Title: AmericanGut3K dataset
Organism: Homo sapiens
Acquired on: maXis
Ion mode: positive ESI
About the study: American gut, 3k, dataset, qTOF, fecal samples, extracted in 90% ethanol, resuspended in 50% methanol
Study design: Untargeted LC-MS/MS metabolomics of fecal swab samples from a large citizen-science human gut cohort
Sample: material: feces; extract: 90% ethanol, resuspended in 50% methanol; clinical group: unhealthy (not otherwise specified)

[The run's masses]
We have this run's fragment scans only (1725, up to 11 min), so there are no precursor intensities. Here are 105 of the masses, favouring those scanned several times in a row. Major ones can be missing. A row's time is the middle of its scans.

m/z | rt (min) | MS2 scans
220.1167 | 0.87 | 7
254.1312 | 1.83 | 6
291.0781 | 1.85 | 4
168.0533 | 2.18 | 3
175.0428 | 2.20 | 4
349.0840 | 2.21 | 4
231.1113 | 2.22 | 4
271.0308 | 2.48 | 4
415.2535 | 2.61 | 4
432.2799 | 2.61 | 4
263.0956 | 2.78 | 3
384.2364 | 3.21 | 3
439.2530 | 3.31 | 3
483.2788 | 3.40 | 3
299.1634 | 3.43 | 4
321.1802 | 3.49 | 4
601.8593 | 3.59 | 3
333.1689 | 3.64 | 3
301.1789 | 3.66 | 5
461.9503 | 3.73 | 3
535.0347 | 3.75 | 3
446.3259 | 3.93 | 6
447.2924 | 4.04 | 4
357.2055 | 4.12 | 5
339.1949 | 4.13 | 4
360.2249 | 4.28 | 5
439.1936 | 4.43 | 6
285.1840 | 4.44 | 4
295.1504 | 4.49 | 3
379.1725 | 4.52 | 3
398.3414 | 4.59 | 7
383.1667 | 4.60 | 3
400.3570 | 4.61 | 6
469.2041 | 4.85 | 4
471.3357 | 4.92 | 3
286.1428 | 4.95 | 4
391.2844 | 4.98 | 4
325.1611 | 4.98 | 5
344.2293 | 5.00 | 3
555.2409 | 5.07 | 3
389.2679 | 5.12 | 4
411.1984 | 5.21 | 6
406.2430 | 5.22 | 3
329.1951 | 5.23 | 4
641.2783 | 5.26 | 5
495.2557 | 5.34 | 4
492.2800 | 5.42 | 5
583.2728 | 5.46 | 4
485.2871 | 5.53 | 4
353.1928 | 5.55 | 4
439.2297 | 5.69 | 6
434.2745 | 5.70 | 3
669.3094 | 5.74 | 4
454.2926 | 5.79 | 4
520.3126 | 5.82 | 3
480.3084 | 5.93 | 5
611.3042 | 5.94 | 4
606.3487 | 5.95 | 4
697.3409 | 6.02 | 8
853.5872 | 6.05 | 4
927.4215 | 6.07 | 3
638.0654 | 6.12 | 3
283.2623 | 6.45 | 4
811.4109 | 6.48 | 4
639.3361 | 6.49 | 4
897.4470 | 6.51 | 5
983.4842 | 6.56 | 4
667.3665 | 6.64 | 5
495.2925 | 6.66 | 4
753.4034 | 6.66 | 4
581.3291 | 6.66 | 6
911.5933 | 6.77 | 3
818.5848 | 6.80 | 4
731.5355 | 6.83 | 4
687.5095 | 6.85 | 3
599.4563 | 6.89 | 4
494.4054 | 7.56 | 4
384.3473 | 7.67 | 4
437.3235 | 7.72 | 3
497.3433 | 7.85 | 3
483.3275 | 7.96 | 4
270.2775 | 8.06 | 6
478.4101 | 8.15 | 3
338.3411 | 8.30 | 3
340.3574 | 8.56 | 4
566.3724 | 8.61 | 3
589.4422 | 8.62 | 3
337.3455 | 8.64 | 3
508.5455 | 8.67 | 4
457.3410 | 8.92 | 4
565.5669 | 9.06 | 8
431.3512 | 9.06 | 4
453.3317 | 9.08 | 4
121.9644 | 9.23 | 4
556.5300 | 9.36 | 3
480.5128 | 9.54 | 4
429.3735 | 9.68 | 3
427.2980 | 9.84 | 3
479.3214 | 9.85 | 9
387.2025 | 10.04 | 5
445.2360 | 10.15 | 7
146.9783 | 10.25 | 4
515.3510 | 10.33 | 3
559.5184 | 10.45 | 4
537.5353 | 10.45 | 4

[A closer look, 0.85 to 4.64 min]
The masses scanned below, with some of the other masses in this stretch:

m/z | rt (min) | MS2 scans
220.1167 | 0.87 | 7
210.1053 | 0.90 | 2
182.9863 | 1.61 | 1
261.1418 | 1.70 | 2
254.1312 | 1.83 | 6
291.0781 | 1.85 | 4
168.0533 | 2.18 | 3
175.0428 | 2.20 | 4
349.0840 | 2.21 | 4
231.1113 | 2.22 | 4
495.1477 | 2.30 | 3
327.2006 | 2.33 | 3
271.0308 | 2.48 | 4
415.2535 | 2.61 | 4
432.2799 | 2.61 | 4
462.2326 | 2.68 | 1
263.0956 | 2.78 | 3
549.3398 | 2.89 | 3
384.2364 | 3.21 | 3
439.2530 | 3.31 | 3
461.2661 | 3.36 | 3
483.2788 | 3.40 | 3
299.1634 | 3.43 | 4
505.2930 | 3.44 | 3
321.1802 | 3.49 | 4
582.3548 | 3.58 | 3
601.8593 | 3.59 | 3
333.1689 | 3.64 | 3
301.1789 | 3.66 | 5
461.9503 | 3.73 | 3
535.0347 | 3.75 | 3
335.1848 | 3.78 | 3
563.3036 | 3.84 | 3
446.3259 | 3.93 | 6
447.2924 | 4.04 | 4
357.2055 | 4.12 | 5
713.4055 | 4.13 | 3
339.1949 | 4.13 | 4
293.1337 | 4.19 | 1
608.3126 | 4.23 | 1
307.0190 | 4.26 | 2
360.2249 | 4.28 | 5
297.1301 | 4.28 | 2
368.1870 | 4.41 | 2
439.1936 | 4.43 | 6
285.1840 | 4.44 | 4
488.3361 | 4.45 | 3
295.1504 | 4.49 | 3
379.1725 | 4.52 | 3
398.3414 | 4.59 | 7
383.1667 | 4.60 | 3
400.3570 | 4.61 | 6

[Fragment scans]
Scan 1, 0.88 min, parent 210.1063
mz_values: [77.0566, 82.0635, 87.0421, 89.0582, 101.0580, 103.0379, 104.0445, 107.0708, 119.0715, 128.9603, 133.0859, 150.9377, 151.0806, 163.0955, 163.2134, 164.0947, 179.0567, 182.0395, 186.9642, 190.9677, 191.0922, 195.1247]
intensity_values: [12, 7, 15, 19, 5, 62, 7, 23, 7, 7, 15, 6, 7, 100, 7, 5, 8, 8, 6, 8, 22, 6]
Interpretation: Small ions: 103.0379 C4H7O3+.

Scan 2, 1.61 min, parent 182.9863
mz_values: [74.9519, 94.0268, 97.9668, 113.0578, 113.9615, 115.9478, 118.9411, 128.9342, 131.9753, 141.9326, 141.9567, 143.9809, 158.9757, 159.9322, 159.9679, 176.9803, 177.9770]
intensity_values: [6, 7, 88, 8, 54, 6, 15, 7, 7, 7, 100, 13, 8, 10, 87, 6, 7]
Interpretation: Likely inorganic or metal-containing ion. Confidence 0.80.

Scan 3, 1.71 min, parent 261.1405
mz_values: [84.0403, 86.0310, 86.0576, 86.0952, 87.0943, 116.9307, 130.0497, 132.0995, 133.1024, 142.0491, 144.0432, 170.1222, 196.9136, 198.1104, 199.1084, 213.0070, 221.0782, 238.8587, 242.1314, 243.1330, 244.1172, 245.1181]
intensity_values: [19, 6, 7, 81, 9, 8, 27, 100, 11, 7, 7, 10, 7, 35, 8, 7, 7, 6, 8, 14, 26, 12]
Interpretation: Small ions: 86.0952 C5H12N+. Possible markers: 86.0952 (leucine or isoleucine immonium).

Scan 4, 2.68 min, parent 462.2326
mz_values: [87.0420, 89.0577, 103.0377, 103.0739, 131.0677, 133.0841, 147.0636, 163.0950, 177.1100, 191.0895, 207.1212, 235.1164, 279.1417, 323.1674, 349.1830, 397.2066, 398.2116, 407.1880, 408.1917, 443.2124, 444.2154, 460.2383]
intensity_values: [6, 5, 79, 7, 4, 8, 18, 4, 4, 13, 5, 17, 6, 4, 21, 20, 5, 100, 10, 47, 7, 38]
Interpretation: Small ions: 103.0377 C4H7O3+. Candidate ion formulas, none certain: C21H36NO10+, score 0.36.

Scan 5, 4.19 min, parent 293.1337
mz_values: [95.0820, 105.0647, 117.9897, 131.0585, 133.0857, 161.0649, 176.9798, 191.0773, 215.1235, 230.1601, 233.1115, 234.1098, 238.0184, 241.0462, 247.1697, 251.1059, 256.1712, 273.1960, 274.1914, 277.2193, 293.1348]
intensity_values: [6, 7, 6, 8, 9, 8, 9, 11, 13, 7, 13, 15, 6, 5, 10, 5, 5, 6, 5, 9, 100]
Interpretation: Best ion formula, uncertain: C14H22NaO5+. A better scan would help confirm this.

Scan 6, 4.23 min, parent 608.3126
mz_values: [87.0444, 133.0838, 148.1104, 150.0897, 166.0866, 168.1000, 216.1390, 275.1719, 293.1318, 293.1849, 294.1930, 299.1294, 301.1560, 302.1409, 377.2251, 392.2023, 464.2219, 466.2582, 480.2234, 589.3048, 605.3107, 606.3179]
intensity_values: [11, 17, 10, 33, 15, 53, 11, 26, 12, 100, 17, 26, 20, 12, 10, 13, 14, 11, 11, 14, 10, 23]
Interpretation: Small ions: 148.1104 C10H14N+, 87.0444 C4H7O2+.

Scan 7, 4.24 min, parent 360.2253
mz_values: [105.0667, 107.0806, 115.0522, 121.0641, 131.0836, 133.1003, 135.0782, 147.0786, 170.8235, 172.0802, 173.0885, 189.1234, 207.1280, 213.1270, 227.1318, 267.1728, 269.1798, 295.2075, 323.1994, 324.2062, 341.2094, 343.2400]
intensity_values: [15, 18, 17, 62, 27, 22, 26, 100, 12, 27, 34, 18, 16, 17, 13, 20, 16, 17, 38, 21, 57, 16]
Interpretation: Small ions: 133.1003 C10H13+, 121.0641 C8H9O+, 107.0806 C3H11N2O2+.

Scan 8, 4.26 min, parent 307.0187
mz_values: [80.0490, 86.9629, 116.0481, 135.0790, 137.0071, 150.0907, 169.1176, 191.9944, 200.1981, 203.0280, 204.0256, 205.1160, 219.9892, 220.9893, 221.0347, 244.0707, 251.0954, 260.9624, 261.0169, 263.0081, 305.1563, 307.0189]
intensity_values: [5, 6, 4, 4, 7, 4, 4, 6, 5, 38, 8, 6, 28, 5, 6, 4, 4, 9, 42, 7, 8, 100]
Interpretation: Ion formula C13H11N2O3S2+; adduct and structure open. A better scan would help confirm this.

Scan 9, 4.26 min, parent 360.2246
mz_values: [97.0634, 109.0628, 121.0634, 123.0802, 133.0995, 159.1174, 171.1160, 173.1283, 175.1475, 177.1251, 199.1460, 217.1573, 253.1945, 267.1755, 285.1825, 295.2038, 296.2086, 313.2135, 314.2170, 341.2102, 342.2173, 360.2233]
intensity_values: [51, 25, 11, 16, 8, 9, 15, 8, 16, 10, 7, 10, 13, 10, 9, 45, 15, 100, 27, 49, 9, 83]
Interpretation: Small ions: 133.0995 C10H13+, 123.0802 C8H11O+.

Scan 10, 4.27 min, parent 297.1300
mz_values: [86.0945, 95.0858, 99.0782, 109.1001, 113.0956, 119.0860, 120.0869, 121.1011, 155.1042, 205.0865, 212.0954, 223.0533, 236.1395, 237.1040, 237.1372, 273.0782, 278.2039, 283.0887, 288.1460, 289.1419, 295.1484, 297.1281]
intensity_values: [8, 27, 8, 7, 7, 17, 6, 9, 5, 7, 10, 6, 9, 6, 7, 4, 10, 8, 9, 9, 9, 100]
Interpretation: Small ions: 121.1011 C9H13+, 113.0956 C7H13O+, 109.1001 C8H13+, 95.0858 C7H11+.

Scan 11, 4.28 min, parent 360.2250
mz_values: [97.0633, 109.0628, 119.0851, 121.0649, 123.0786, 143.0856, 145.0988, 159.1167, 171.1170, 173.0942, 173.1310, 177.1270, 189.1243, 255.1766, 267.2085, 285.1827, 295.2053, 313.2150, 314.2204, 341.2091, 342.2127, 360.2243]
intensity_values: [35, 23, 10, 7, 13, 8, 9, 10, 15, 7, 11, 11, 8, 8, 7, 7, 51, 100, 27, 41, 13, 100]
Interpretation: Small ions: 173.1310 C13H17+, 119.0851 C9H11+.

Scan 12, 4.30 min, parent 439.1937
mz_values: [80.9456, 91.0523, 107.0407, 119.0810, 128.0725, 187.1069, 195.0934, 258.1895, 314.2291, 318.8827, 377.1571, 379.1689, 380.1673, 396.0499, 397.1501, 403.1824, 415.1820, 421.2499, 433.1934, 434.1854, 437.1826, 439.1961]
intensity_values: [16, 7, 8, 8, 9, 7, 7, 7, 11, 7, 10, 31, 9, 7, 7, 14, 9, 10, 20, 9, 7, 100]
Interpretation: Losses from the precursor: C2H4O2 to 379.1689.

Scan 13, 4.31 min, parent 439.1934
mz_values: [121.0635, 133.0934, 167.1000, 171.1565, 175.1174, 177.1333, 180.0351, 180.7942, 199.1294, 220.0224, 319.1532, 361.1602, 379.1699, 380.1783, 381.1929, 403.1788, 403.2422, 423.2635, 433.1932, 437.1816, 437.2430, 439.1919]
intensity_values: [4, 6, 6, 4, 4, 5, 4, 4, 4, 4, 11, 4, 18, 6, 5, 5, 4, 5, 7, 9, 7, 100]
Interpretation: Best ion formula, uncertain: C20H32NaO9+.

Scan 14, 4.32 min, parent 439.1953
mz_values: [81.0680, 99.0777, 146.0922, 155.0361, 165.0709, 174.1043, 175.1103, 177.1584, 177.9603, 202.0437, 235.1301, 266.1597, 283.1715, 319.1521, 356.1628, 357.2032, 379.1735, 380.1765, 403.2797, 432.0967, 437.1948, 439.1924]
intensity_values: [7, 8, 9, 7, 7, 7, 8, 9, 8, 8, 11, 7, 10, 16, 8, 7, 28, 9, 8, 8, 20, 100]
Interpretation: Best ion formula, uncertain: C20H32NaO9+. A better scan would help confirm this.

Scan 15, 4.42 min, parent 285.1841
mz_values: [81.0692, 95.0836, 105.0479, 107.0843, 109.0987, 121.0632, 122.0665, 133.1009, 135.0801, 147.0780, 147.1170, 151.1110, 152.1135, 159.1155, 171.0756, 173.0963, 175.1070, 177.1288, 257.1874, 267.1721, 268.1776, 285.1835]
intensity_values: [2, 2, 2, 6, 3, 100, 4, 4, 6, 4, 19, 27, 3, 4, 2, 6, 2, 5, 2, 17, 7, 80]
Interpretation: Likely Androsta-1,4-Dien-3,17-Dione, CC12C=CC(=O)C=C1CCC1C2CCC2(C)C(=O)CCC12 (C19H24O2, [M+H]+). Confidence 0.75. Likely class: Steroids and steroid derivatives.
Peak formulas, by exact mass: 285.1835 = C19H25O2+ precursor; 267.1721 = C19H23O+; 159.1155 = C12H15+; 151.1110 = C10H15O+; 135.0801 = C9H11O+; 121.0632 = C8H9O+; 107.0843 = C8H11+
Possible structures for C19H24O2 [M+H]+ (probability): 75% Androsta-1,4-Dien-3,17-Dione, CC12C=CC(=O)C=C1CCC1C2CCC2(C)C(=O)CCC12; 10% CC12CCC3C(CCC4=CC(=O)C=CC43C)C1CC(=O)C2; 15% not listed

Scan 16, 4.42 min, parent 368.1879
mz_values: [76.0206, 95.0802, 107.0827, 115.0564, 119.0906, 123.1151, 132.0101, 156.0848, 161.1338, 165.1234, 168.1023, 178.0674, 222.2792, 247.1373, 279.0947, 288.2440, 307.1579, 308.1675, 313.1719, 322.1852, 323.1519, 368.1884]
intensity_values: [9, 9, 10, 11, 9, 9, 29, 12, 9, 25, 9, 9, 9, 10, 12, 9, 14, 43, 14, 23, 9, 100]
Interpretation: Best ion formula, uncertain: C19H30NO4S+. A better scan would help confirm this.

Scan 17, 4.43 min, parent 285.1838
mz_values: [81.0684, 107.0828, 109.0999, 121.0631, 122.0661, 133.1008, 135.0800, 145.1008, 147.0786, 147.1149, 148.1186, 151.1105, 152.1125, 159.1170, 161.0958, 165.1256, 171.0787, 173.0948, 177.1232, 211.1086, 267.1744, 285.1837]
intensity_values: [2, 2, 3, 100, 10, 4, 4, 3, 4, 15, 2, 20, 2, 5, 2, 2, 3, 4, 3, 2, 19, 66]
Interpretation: Likely Androsta-1,4-Dien-3,17-Dione, CC12C=CC(=O)C=C1CCC1C2CCC2(C)C(=O)CCC12 (C19H24O2, [M+H]+). Confidence 0.76. Likely class: Steroids and steroid derivatives.
Peak formulas, by exact mass: 285.1837 = C19H25O2+ precursor; 151.1105 = C10H15O+; 147.1149 = C11H15+; 147.0786 = C10H11O+; 135.0800 = C9H11O+; 133.1008 = C10H13+; 121.0631 = C8H9O+
Possible structures for C19H24O2 [M+H]+ (probability): 76% Androsta-1,4-Dien-3,17-Dione, CC12C=CC(=O)C=C1CCC1C2CCC2(C)C(=O)CCC12; 10% CC12CCC3C(CCC4=CC(=O)C=CC43C)C1CC(=O)C2; 14% not listed

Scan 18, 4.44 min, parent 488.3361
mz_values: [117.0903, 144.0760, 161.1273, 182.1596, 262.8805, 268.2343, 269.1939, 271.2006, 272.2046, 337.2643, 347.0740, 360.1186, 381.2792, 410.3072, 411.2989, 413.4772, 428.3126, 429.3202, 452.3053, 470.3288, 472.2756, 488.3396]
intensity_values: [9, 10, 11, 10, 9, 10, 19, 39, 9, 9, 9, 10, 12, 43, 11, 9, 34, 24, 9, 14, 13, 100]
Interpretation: Losses from the precursor: C2H4O2 to 428.3126.

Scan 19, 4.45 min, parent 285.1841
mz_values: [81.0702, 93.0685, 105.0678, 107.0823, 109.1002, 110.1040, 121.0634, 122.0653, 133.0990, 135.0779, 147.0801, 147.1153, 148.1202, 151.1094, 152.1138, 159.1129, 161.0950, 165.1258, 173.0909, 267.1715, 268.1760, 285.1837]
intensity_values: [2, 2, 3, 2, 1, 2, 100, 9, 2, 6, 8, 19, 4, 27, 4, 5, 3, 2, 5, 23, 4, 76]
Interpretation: Likely Androsta-1,4-Dien-3,17-Dione, CC12C=CC(=O)C=C1CCC1C2CCC2(C)C(=O)CCC12 (C19H24O2, [M+H]+). Confidence 0.76. Likely class: Steroids and steroid derivatives.
Peak formulas, by exact mass: 285.1837 = C19H25O2+ precursor; 267.1715 = C19H23O+; 147.1153 = C11H15+; 147.0801 = C10H11O+; 121.0634 = C8H9O+
Possible structures for C19H24O2 [M+H]+ (probability): 76% Androsta-1,4-Dien-3,17-Dione, CC12C=CC(=O)C=C1CCC1C2CCC2(C)C(=O)CCC12; 10% CC12CCC3C(CCC4=CC(=O)C=CC43C)C1CC(=O)C2; 14% not listed

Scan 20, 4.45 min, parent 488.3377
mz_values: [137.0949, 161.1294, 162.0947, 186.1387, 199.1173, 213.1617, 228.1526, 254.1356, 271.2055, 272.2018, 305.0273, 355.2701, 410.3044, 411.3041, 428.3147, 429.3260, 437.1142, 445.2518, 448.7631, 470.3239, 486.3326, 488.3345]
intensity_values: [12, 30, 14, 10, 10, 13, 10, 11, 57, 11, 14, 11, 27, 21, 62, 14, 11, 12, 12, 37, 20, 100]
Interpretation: Ion formula C29H46NO5+; adduct and structure open.

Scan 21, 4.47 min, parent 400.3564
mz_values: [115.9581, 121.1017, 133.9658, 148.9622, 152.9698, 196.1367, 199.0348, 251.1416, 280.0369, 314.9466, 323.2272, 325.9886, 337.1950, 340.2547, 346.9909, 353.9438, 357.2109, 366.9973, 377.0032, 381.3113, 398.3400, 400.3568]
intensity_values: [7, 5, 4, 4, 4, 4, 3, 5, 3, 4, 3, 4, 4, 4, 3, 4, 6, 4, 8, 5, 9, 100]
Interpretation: Ion formula C27H46NO+; adduct and structure open. A better scan would help confirm this.

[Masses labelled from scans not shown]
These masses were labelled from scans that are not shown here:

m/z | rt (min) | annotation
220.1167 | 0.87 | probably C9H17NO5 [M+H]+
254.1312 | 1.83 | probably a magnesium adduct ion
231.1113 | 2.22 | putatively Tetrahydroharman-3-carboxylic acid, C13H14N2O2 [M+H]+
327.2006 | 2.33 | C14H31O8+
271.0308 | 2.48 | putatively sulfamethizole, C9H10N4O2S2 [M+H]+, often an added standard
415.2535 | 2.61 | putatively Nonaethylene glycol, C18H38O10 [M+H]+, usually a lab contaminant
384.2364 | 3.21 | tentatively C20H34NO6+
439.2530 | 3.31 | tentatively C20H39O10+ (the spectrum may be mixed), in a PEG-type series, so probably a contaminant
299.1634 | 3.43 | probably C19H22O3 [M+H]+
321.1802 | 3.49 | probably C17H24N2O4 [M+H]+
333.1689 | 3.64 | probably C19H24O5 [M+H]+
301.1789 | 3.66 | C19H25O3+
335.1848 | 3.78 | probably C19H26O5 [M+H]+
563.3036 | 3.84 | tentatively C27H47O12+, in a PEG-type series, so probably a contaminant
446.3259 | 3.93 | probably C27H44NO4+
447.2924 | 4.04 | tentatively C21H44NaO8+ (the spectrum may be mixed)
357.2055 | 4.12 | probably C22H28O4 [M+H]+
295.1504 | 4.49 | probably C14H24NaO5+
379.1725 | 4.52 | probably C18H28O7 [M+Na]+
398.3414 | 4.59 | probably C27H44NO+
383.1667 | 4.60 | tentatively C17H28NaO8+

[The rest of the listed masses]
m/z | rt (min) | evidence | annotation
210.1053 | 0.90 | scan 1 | unknown
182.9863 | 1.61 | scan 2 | probably an inorganic or metal-containing ion
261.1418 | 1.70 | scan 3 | unknown
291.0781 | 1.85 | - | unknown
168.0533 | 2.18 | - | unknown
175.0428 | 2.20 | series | likely a PEG-type polymer or detergent, in a series 44.026 Da apart in neutral mass
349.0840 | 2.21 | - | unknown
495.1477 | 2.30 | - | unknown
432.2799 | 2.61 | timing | probably [M+NH4]+ of the molecule that gives 415.2535 (putatively Nonaethylene glycol), usually a lab contaminant
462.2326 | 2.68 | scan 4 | unknown
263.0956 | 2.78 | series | likely a PEG-type polymer or detergent, in a series 44.026 Da apart in neutral mass
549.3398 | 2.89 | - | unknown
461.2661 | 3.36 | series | likely a PEG-type polymer or detergent, in a series 44.026 Da apart in neutral mass
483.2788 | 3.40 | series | likely a PEG-type polymer or detergent, in a series 44.026 Da apart in neutral mass
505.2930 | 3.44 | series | likely a PEG-type polymer or detergent, in a series 44.026 Da apart in neutral mass
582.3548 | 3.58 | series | likely a PEG-type polymer or detergent, in a series 44.026 Da apart in neutral mass
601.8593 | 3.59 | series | likely a PEG-type polymer or detergent, in a series 44.026 Da apart in neutral mass
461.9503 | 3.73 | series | likely a PEG-type polymer or detergent, in a series 44.026 Da apart in neutral mass
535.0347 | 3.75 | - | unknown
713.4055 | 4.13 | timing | probably [2M+H]+ of the molecule that gives 357.2055 (C22H28O4)
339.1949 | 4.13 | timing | probably [M+H-H2O]+ of the molecule that gives 357.2055 (C22H28O4)
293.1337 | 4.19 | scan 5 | tentatively C14H22NaO5+
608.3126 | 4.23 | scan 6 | unknown
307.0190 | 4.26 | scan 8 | probably C13H11N2O3S2+
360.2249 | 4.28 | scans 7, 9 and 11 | unknown
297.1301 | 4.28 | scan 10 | unknown
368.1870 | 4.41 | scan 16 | tentatively C19H30NO4S+
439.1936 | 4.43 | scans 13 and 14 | tentatively C20H32NaO9+
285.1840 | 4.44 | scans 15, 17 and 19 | likely Androsta-1,4-Dien-3,17-Dione, C19H24O2 [M+H]+
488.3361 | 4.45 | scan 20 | probably C29H46NO5+
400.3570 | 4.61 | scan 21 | probably C27H46NO+

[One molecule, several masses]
- At 2.61 min, 2 masses probably come from one molecule, putatively Nonaethylene glycol (C18H38O10), usually a lab contaminant: 415.2535 [M+H]+ and 432.2799 [M+NH4]+.
- At 4.12 min, 3 masses probably come from one molecule, C22H28O4: 357.2055 [M+H]+, 339.1949 [M+H-H2O]+ and 713.4055 [2M+H]+.